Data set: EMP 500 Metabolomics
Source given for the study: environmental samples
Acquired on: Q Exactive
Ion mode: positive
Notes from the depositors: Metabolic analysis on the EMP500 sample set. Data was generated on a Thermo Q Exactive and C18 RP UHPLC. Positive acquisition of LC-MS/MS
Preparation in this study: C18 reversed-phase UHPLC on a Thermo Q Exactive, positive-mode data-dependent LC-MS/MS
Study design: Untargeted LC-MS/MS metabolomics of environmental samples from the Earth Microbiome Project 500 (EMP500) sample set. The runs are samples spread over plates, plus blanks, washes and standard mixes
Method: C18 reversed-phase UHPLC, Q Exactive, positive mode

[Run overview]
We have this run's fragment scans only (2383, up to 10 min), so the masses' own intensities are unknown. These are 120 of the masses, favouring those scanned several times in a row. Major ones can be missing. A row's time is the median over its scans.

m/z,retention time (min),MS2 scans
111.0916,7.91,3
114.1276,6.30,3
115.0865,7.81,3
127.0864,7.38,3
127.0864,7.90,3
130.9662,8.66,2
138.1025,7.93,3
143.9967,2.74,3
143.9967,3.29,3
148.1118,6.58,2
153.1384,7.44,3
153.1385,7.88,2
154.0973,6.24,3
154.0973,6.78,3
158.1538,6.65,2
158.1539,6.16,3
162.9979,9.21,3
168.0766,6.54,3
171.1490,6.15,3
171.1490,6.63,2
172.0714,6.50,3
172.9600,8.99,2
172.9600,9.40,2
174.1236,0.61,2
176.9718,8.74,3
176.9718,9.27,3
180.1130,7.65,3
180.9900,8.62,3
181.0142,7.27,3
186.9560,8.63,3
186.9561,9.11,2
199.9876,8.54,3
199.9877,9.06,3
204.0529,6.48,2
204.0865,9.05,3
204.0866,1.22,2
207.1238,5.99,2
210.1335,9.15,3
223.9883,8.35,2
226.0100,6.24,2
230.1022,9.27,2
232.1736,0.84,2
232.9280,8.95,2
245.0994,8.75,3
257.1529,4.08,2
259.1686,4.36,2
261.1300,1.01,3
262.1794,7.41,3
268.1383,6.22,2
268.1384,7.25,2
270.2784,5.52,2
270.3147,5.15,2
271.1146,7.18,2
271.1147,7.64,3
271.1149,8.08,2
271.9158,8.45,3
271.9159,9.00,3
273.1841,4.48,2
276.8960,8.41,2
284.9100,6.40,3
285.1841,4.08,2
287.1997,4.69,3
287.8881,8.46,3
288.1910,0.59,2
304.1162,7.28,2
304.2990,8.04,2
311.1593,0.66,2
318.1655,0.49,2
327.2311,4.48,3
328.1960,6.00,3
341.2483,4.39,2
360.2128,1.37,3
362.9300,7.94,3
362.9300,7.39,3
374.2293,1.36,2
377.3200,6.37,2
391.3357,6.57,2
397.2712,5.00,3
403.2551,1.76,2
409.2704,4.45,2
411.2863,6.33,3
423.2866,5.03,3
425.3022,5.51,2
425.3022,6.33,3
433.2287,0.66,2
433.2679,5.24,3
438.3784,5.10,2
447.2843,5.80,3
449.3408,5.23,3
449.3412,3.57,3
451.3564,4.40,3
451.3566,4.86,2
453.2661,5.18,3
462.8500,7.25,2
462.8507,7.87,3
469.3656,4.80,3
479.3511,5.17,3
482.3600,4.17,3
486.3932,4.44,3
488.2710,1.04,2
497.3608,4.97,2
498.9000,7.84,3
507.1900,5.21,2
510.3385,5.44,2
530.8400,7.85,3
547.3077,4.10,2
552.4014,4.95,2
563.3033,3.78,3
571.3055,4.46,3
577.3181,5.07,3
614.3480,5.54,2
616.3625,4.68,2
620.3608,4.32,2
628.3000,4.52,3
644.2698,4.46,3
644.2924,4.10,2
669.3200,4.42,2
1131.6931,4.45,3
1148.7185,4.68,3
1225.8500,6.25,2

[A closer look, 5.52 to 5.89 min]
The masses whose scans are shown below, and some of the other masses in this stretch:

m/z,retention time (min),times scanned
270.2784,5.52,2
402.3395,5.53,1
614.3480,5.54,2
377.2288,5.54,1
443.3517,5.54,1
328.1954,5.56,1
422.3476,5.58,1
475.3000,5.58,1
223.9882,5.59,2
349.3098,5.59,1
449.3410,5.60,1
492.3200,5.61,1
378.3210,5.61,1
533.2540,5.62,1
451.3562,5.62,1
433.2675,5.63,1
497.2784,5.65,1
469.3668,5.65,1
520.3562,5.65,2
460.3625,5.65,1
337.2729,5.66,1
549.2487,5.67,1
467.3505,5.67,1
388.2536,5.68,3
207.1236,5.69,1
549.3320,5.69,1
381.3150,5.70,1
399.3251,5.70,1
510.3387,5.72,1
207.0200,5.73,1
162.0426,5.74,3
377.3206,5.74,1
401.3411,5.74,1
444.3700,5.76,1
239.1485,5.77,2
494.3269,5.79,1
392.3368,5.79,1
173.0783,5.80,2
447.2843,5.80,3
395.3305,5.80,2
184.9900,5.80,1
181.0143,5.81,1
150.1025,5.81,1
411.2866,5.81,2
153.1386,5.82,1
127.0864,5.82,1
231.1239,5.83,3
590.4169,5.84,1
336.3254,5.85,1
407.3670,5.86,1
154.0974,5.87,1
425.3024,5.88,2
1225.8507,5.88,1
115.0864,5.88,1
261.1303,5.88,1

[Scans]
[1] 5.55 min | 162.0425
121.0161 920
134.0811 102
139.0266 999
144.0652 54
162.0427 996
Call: Likely calcium adduct ion: CaC2H10N4O2+. Estimated probability 0.67.

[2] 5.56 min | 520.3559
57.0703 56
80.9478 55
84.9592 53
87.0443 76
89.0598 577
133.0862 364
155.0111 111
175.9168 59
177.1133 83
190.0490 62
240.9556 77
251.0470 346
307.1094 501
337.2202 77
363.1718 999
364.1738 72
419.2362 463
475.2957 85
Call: [M+NH4]+ of C30H47O4P; best candidate, uncertain: bis(2,4-ditert-butylphenyl) ethyl phosphate, CCOP(=O)(Oc1ccc(C(C)(C)C)cc1C(C)(C)C)Oc1ccc(C(C)(C)C)cc1C(C)(C)C. Estimated probability 0.64.
Assigned peaks:
  475.2957 = C28H44O4P+ loss of C2H7N
  419.2362 = C24H36O4P+
  363.1718 = C20H28O4P+
  307.1094 = C16H20O4P+
  251.0470 = C12H12O4P+
  57.0703 = C4H9+
Possible structures for C30H47O4P [M+NH4]+ (probability):
  0.64 bis(2,4-ditert-butylphenyl) ethyl phosphate, CCOP(=O)(Oc1ccc(C(C)(C)C)cc1C(C)(C)C)Oc1ccc(C(C)(C)C)cc1C(C)(C)C
  0.36 none of these

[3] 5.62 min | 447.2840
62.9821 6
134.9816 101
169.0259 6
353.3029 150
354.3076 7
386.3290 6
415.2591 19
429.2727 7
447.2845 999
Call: A weak lead: LPA O-18:0, C21H45O6P, [M+Na]+. This scan alone may not settle the call. Estimated probability 0.51.
Assigned peaks:
  447.2845 = precursor
  429.2727 = C21H43NaO5P+ loss of H2O
  415.2591 = C20H41NaO5P+ loss of CH4O
  353.3029 = C20H42NaO3+ loss of CH3O3P
  134.9816 = CH5NaO4P+

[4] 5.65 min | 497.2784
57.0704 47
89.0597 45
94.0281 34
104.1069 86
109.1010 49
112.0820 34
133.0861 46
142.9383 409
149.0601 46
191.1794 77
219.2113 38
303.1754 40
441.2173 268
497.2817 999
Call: Best ion formula, uncertain: C24H41N4O5S+. This scan alone may not settle the call. Estimated probability 0.72.
Assigned peaks:
  497.2817 = precursor
  441.2173 = C20H33N4O5S+ loss of C4H8
  303.1754 = C22H23O+
  219.2113 = C16H27+
  191.1794 = C14H23+
  149.0601 = C9H9O2+
  109.1010 = C8H13+
  104.1069 = C5H14NO+
  94.0281 = C5H4NO+
  57.0704 = C4H9+

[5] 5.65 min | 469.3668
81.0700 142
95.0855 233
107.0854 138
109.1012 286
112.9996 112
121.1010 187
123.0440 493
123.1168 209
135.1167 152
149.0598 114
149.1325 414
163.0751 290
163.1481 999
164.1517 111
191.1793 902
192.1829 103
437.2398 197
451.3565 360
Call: Likely formula C31H48O3 ([M+H]+, ion C31H49O3+). Estimated probability 0.79. Likely class: Prenol lipids.
Assigned peaks:
  451.3565 = C31H47O2+ loss of H2O
  191.1793 = C14H23+
  163.1481 = C12H19+
  163.0751 = C10H11O2+
  149.1325 = C11H17+
  149.0598 = C9H9O2+
  135.1167 = C10H15+
  123.1168 = C9H15+
  123.0440 = C7H7O2+
  121.1010 = C9H13+
  109.1012 = C8H13+
  107.0854 = C8H11+
  95.0855 = C7H11+
  81.0700 = C6H9+
Possible structures for C31H48O3 [M+H]+ (probability):
  0.11 CC(=CCc1cc(O)ccc1O)CCCC(C)C(O)CC1C(C)=CCC2C(C)(C)CCCC12C
  0.06 CC(C)=CCCC(C)=CCCC(C)=CCCC(C)=CCCC(C)(O)CCc1cccc(O)c1O
  0.04 CC(C)=CCCC(C)=CCCC(C)=CCCC(C)=CCCC(C)(O)CCc1ccc(O)c(O)c1
  0.79 none of these

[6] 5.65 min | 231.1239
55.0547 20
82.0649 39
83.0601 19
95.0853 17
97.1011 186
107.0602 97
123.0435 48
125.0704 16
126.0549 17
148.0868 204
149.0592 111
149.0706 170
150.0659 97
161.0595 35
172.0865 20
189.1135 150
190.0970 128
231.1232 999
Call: Composition C12H15N4O+; not identified further. Estimated probability 1.00.
Assigned peaks:
  231.1232 = precursor
  190.0970 = C10H12N3O+ loss of C2H3N
  189.1135 = C10H13N4+ loss of C2H2O
  172.0865 = C10H10N3+ loss of C2H5NO
  150.0659 = C7H8N3O+ loss of C5H7N
  149.0706 = C8H9N2O+ loss of C4H6N2
  149.0592 = C7H7N3O+•
  148.0868 = C8H10N3+ loss of C4H5NO
  125.0704 = C6H9N2O+
  123.0435 = C5H5N3O+•
  107.0602 = C6H7N2+
  95.0853 = C7H11+
  83.0601 = C4H7N2+
  82.0649 = C5H8N+
  55.0547 = C4H7+

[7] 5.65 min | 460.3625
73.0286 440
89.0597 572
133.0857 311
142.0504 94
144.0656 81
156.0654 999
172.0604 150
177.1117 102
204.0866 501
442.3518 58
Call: Best ion formula, uncertain: C25H50NO6+. Estimated probability 0.88.
Assigned peaks:
  442.3518 = C25H48NO5+ loss of H2O
  204.0866 = C8H14NO5+
  172.0604 = C7H10NO4+
  156.0654 = C7H10NO3+
  144.0656 = C6H10NO3+
  142.0504 = C6H8NO3+
  73.0286 = C3H5O2+

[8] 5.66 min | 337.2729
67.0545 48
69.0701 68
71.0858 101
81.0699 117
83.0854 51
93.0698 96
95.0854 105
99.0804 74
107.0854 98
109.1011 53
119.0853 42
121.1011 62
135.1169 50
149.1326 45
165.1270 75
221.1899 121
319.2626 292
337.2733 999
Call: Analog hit: FA 18:2;O | [M+H-H2O]+ | delta +58.0419 | +C3H6O. That gives C21H37O3+. The scaffold is a hypothesis.
Assigned peaks:
  337.2733 = precursor
  319.2626 = C21H35O2+ loss of H2O
  221.1899 = C15H25O+
  165.1270 = C11H17O+
  149.1326 = C11H17+
  135.1169 = C10H15+
  121.1011 = C9H13+
  119.0853 = C9H11+
  109.1011 = C8H13+
  107.0854 = C8H11+
  99.0804 = C6H11O+
  95.0854 = C7H11+
  93.0698 = C7H9+
  83.0854 = C6H11+
  81.0699 = C6H9+
  71.0858 = C5H11+
  69.0701 = C5H9+
  67.0545 = C5H7+

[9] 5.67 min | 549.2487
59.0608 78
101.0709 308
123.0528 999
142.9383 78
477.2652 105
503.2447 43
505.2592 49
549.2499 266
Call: Likely formula C33H32N4O4 ([M+H]+, ion C33H33N4O4+). Estimated probability 0.85. Likely class: Tetrapyrroles and derivatives. This scan alone may not settle the call.
Assigned peaks:
  549.2499 = precursor
  505.2592 = C32H33N4O2+ loss of CO2
  503.2447 = C32H31N4O2+ loss of CH2O2
  477.2652 = C31H33N4O+ loss of C2O3
  101.0709 = C4H9N2O+
  59.0608 = C2H7N2+
Possible structures for C33H32N4O4 [M+H]+ (probability):
  0.29 C=Cc1c(C)c2cc3nc4c5c6nc(cc7[nH]c(cc1[nH]2)c(C)c7CC)C(C)=C6C(=O)OC5(O)C(=O)CCC4C3C
  0.03 C=CC1=C(C)c2cc3[nH]c(c4c5[nH]c(cc6nc(cc1n2)C(C)=C6CC)c(C)c5C(=O)OC4=O)C(CCC=O)C3C (in silico)
  0.68 none of these

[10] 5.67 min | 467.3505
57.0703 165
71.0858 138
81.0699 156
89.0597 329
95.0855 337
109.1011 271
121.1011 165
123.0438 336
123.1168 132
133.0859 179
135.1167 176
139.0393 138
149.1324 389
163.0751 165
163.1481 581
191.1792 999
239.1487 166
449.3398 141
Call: Best ion formula, uncertain: C31H47O3+. Estimated probability 0.50.
Assigned peaks:
  449.3398 = C31H45O2+ loss of H2O
  191.1792 = C14H23+
  163.1481 = C12H19+
  163.0751 = C10H11O2+
  149.1324 = C11H17+
  139.0393 = C7H7O3+
  135.1167 = C10H15+
  123.1168 = C9H15+
  123.0438 = C7H7O2+
  121.1011 = C9H13+
  109.1011 = C8H13+
  95.0855 = C7H11+
  81.0699 = C6H9+
  71.0858 = C5H11+
  57.0703 = C4H9+
Possible structures for C31H46O3 [M+H]+ (probability):
  0.13 CC(=CCC1=CC(=O)C=CC1=O)CCCC(C)C(O)CC1C(C)=CCC2C(C)(C)CCCC12C
  0.05 CC1=CCC2C(C)(C)CCCC2(C)C1CC(O)C(C)CCCC1(C)C=Cc2cc(O)ccc2O1
  0.82 none of these

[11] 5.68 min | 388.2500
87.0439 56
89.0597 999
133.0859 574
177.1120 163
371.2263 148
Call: Formula candidates: C20H38NO4S+, score 0.68. Assuming C20H38NO4S+: fragment formulas: 371.2263 C20H35O4S+, 87.0439 C4H7O2+.

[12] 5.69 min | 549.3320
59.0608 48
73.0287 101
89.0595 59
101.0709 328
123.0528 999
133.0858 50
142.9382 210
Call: Formula candidates: C33H45N2O5+, score 0.38. Low-mass fragments fit 101.0709 C4H9N2O+, 89.0595 C4H9O2+, 73.0287 C3H5O2+.

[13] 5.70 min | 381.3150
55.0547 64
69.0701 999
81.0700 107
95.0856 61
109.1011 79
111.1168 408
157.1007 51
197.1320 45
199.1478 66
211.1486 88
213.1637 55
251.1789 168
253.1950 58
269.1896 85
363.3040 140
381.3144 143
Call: Composition C27H41O+; not identified further. Estimated probability 1.00. Likely class: Steroids and steroid derivatives.
Assigned peaks:
  381.3144 = precursor
  363.3040 = C27H39+ loss of H2O
  269.1896 = C19H25O+
  253.1950 = C19H25+
  251.1789 = C19H23+
  213.1637 = C16H21+
  211.1486 = C16H19+
  199.1478 = C15H19+
  197.1320 = C15H17+
  157.1007 = C12H13+
  111.1168 = C8H15+
  109.1011 = C8H13+
  95.0856 = C7H11+
  81.0700 = C6H9+
  69.0701 = C5H9+
  55.0547 = C4H7+

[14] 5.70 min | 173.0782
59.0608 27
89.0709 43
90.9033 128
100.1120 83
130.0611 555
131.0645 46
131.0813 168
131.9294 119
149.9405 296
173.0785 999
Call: Best ion formula, uncertain: C6H14NaO4+. Another ion of the same compound would help confirm this.

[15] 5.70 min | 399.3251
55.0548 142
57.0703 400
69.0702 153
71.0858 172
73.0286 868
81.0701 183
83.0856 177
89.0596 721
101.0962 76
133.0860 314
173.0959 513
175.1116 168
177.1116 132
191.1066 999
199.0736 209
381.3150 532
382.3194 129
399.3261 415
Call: Likely formula C27H42O2 ([M+H]+, ion C27H43O2+). Estimated probability 0.82. Likely class: Steroids and steroid derivatives.
Assigned peaks:
  399.3261 = precursor
  381.3150 = C27H41O+ loss of H2O
  191.1066 = C12H15O2+
  175.1116 = C12H15O+
  173.0959 = C12H13O+
  101.0962 = C6H13O+
  83.0856 = C6H11+
  81.0701 = C6H9+
  73.0286 = C3H5O2+
  71.0858 = C5H11+
  69.0702 = C5H9+
  57.0703 = C4H9+
  55.0548 = C4H7+
Possible structures for C27H42O2 [M+H]+ (probability):
  0.15 CC(C)CCCC(C)C1CCC2C3=C(CCC21C)C1(C)CCC(O)CC1=CC3=O
  0.04 CC1=C(C=CC2=CCCC3(C)C2CCC3C(C)CCCC(C)C)CC(O)CC1=O
  0.81 none of these

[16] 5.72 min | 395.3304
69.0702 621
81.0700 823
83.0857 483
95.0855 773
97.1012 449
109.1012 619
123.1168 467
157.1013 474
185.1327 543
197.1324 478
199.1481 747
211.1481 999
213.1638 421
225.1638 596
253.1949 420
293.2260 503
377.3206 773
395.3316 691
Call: Composition C28H43O+; not identified further. Estimated probability 1.00. Likely class: Steroids and steroid derivatives.
Assigned peaks:
  395.3316 = precursor
  377.3206 = C28H41+ loss of H2O
  293.2260 = C22H29+
  253.1949 = C19H25+
  225.1638 = C17H21+
  213.1638 = C16H21+
  211.1481 = C16H19+
  199.1481 = C15H19+
  197.1324 = C15H17+
  185.1327 = C14H17+
  157.1013 = C12H13+
  123.1168 = C9H15+
  109.1012 = C8H13+
  97.1012 = C7H13+
  95.0855 = C7H11+
  83.0857 = C6H11+
  81.0700 = C6H9+
  69.0702 = C5H9+

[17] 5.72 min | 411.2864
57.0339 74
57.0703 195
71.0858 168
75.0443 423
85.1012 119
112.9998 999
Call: Tentatively mlpa(O-16:0), CCCCCCCCCCCCCCCCOCC(O)COP(=O)(O)OC or a related isomer (C20H43O6P, [M+H]+). Estimated probability 0.64. Likely class: Glycerophospholipids.
Assigned peaks:
  112.9998 = CH6O4P+
  85.1012 = C6H13+
  75.0443 = C3H7O2+
  71.0858 = C5H11+
  57.0703 = C4H9+
  57.0339 = C3H5O+

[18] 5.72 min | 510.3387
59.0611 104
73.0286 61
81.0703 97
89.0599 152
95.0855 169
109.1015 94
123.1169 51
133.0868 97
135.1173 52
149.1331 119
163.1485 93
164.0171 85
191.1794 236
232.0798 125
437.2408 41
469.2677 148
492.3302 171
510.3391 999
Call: Precursor loses H2O to 492.3302. Low-mass fragments fit 163.1485 C12H19+, 149.1331 C11H17+, 135.1173 C10H15+, 123.1169 C9H15+, 109.1015 C8H13+, 95.0855 C7H11+, 89.0599 C4H9O2+, 81.0703 C6H9+, 73.0286 C3H5O2+, 59.0611 C2H7N2+.

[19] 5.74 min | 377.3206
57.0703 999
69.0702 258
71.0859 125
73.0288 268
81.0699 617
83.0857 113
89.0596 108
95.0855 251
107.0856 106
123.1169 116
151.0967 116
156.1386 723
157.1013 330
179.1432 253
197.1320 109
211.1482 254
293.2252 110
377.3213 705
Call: Likely formula C28H44O2 ([M+H-2H2O]+, ion C28H41+). Estimated probability 0.73. Likely class: Steroids and steroid derivatives.
Assigned peaks:
  377.3213 = precursor
  293.2252 = C22H29+ loss of C6H12
  211.1482 = C16H19+
  197.1320 = C15H17+
  157.1013 = C12H13+
  123.1169 = C9H15+
  107.0856 = C8H11+
  95.0855 = C7H11+
  83.0857 = C6H11+
  81.0699 = C6H9+
  71.0859 = C5H11+
  69.0702 = C5H9+
  57.0703 = C4H9+

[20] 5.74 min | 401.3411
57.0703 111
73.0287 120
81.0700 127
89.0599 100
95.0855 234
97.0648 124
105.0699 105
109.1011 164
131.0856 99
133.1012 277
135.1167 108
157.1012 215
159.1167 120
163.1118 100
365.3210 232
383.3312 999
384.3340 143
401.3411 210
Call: Composition C27H45O2+; not identified further. Estimated probability 1.00. Likely class: Steroids and steroid derivatives.
Assigned peaks:
  401.3411 = precursor
  383.3312 = C27H43O+ loss of H2O
  365.3210 = C27H41+ loss of 2 H2O
  163.1118 = C11H15O+
  159.1167 = C12H15+
  157.1012 = C12H13+
  135.1167 = C10H15+
  133.1012 = C10H13+
  131.0856 = C10H11+
  109.1011 = C8H13+
  105.0699 = C8H9+
  97.0648 = C6H9O+
  95.0855 = C7H11+
  81.0700 = C6H9+
  73.0287 = C3H5O2+
  57.0703 = C4H9+

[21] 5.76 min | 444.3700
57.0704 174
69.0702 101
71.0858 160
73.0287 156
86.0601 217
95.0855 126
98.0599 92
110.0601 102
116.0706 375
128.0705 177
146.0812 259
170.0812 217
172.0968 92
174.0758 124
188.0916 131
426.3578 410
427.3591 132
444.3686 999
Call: Best ion formula, uncertain: C25H50NO5+. This scan alone may not settle the call. Estimated probability 0.79.
Assigned peaks:
  444.3686 = precursor
  426.3578 = C25H48NO4+ loss of H2O
  188.0916 = C8H14NO4+
  174.0758 = C7H12NO4+
  172.0968 = C8H14NO3+
  170.0812 = C8H12NO3+
  146.0812 = C6H12NO3+
  128.0705 = C6H10NO2+
  116.0706 = C5H10NO2+
  110.0601 = C6H8NO+
  98.0599 = C5H8NO+
  95.0855 = C7H11+
  86.0601 = C4H8NO+
  73.0287 = C3H5O2+
  71.0858 = C5H11+
  69.0702 = C5H9+
  57.0704 = C4H9+

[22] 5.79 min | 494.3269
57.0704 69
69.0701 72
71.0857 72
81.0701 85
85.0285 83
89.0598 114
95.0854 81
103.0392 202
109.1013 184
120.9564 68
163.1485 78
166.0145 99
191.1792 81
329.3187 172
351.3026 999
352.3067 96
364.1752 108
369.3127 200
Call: Low-mass fragments fit 163.1485 C12H19+, 109.1013 C8H13+, 103.0392 C4H7O3+, 95.0854 C7H11+, 89.0598 C4H9O2+, 85.0285 C4H5O2+, 81.0701 C6H9+, 71.0857 C5H11+, 69.0701 C5H9+, 57.0704 C4H9+.

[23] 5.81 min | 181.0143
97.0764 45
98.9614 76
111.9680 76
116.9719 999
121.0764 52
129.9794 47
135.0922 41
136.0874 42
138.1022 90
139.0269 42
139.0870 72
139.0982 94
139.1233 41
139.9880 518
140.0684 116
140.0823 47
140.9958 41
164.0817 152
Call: Likely nickel adduct ion: NiC6H9N3+. Estimated probability 0.54.

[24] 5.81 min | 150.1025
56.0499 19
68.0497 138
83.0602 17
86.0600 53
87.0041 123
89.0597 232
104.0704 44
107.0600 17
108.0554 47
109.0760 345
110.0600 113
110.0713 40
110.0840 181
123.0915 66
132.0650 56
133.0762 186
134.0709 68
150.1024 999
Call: Composition C8H12N3+; not identified further. Estimated probability 1.00.
Assigned peaks:
  150.1024 = precursor
  134.0709 = C7H8N3+ loss of CH4
  133.0762 = C8H9N2+ loss of NH3
  123.0915 = C7H11N2+ loss of HCN
  110.0713 = C5H8N3+ loss of C3H4
  109.0760 = C6H9N2+ loss of C2H3N
  108.0554 = C5H6N3+ loss of C3H6
  107.0600 = C6H7N2+ loss of C2H5N
  83.0602 = C4H7N2+ loss of C4H5N
  68.0497 = C4H6N+ loss of C4H6N2
  56.0499 = C3H6N+ loss of C5H6N2

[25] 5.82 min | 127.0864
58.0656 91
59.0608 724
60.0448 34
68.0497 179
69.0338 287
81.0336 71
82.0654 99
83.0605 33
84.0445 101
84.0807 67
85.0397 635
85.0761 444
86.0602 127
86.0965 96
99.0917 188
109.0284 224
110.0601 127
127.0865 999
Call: Composition C6H11N2O+; not identified further. Estimated probability 1.00.
Assigned peaks:
  127.0865 = precursor
  110.0601 = C6H8NO+ loss of NH3
  99.0917 = C5H11N2+ loss of CO
  86.0602 = C4H8NO+ loss of C2H3N
  85.0761 = C4H9N2+ loss of C2H2O
  85.0397 = C3H5N2O+ loss of C3H6
  84.0807 = C5H10N+ loss of HNCO
  84.0445 = C4H6NO+ loss of C2H5N
  83.0605 = C4H7N2+ loss of C2H4O
  82.0654 = C5H8N+ loss of CH3NO
  81.0336 = C5H5O+ loss of CH6N2
  69.0338 = C4H5O+ loss of C2H6N2
  68.0497 = C4H6N+ loss of C2H5NO
  60.0448 = C2H6NO+ loss of C4H5N
  59.0608 = C2H7N2+ loss of C4H4O
  58.0656 = C3H8N+ loss of C3H3NO

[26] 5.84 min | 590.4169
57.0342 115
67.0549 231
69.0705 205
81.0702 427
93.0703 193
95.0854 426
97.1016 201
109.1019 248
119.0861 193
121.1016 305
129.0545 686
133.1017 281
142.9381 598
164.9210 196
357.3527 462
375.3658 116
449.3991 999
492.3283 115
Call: Likely formula C31H60NO7P ([M+H]+, ion C31H61NO7P+). Estimated probability 0.87. Likely class: Glycerophospholipids.
Assigned peaks:
  449.3991 = C29H53O3+
  357.3527 = C26H45+
  133.1017 = C10H13+
  129.0545 = C6H9O3+
  121.1016 = C9H13+
  119.0861 = C9H11+
  109.1019 = C8H13+
  97.1016 = C7H13+
  95.0854 = C7H11+
  93.0703 = C7H9+
  81.0702 = C6H9+
  69.0705 = C5H9+
  67.0549 = C5H7+
  57.0342 = C3H5O+

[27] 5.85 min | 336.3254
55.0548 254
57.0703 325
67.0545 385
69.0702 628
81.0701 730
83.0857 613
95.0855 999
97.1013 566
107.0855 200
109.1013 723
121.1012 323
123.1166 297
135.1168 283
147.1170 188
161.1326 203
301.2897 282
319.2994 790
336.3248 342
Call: A weak lead: FA 22:2 amide, C22H41NO, [M+H]+. Estimated probability 0.61.
Assigned peaks:
  336.3248 = precursor
  319.2994 = C22H39O+ loss of NH3
  301.2897 = C22H37+ loss of H2O + NH3
  161.1326 = C12H17+
  147.1170 = C11H15+
  135.1168 = C10H15+
  123.1166 = C9H15+
  121.1012 = C9H13+
  109.1013 = C8H13+
  107.0855 = C8H11+
  97.1013 = C7H13+
  95.0855 = C7H11+
  83.0857 = C6H11+
  81.0701 = C6H9+
  69.0702 = C5H9+
  67.0545 = C5H7+
  57.0703 = C4H9+
  55.0548 = C4H7+

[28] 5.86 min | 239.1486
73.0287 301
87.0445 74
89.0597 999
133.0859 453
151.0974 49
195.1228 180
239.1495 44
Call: Likely pentaethylene glycol, OCCOCCOCCOCCOCCO (C10H22O6, [M+H]+). Estimated probability 0.88. Likely class: Organooxygen compounds.
Assigned peaks:
  239.1495 = precursor
  195.1228 = C8H19O5+ loss of C2H4O
  151.0974 = C6H15O4+ (piece *OCCOCCOCCO)
  133.0859 = C6H13O3+ (piece *CCOCCOCCO)
  89.0597 = C4H9O2+ (piece *CCOCCO)
  87.0445 = C4H7O2+
  73.0287 = C3H5O2+
Possible structures for C10H22O6 [M+H]+ (probability):
  0.88 pentaethylene glycol, OCCOCCOCCOCCOCCO
  0.12 none of these

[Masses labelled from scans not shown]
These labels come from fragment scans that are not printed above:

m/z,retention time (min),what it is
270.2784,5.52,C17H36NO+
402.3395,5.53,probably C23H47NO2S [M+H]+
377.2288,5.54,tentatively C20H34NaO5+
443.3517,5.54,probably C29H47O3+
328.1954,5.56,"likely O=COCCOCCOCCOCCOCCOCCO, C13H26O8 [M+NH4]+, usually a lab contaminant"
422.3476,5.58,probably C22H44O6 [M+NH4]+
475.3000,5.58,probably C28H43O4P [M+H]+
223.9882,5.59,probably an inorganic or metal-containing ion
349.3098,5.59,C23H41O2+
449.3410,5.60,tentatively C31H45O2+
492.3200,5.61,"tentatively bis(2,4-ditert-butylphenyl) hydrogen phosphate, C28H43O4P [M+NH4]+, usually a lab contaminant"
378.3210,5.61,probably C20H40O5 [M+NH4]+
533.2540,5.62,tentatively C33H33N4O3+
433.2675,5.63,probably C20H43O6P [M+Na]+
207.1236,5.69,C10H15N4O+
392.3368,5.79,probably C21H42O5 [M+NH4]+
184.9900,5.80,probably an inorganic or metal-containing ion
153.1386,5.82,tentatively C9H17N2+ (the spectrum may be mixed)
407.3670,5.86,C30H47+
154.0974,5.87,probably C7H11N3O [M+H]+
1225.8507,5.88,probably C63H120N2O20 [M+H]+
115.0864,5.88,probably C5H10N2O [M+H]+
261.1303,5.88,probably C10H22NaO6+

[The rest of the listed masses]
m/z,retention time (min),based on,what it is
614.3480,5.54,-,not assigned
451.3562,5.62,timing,probably [M+H-H2O]+ of the molecule that gives 469.3668 (C31H48O3)
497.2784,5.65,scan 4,tentatively C24H41N4O5S+
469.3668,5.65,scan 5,probably C31H48O3 [M+H]+
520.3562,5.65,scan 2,"tentatively bis(2,4-ditert-butylphenyl) ethyl phosphate, C30H47O4P [M+NH4]+, usually a lab contaminant"
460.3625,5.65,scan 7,tentatively C25H50NO6+
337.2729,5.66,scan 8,C21H37O3+
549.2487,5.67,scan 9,probably C33H32N4O4 [M+H]+
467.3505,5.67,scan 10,tentatively C31H47O3+
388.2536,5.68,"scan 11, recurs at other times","not assigned (perhaps background, or a peak's tail)"
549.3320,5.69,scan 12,not assigned
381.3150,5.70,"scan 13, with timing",probably [M+H-H2O]+ of the molecule that gives 399.3251 (C27H42O2)
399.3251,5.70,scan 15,probably C27H42O2 [M+H]+
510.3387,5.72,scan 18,not assigned
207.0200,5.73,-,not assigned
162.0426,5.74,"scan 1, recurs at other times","probably a calcium adduct ion (perhaps background, or a peak's tail)"
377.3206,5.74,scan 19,probably C28H44O2 [M+H-2H2O]+
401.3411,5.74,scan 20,C27H45O2+
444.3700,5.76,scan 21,tentatively C25H50NO5+
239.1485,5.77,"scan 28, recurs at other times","likely pentaethylene glycol, C10H22O6 [M+H]+, usually a lab contaminant (perhaps background, or a peak's tail)"
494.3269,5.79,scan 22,not assigned
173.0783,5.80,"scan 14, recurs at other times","tentatively C6H14NaO4+ (perhaps background, or a peak's tail)"
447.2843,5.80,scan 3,"tentatively LPA O-18:0, C21H45O6P [M+Na]+"
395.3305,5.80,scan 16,C28H43O+
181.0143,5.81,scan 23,probably a nickel adduct ion
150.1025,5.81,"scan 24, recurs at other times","C8H12N3+ (perhaps background, or a peak's tail)"
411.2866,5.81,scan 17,"tentatively mlpa(O-16:0) or an isomer, C20H43O6P [M+H]+"
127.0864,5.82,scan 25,C6H11N2O+
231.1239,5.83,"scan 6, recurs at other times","C12H15N4O+ (perhaps background, or a peak's tail)"
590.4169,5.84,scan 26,probably C31H60NO7P [M+H]+
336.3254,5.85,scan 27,"tentatively FA 22:2 amide, C22H41NO [M+H]+, usually a lab contaminant"
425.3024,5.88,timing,probably [M+H]+ of the molecule that gives 447.2843 (tentatively LPA O-18:0)

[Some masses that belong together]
- At 5.65 min, 2 masses probably come from one molecule, C31H48O3: 469.3668 [M+H]+ and 451.3562 [M+H-H2O]+.
- At 5.70 min, 2 masses probably come from one molecule, C27H42O2: 399.3251 [M+H]+ and 381.3150 [M+H-H2O]+.
- At 5.80 min, 2 masses probably come from one molecule, tentatively LPA O-18:0 (C21H45O6P): 447.2843 [M+Na]+ and 425.3024 [M+H]+.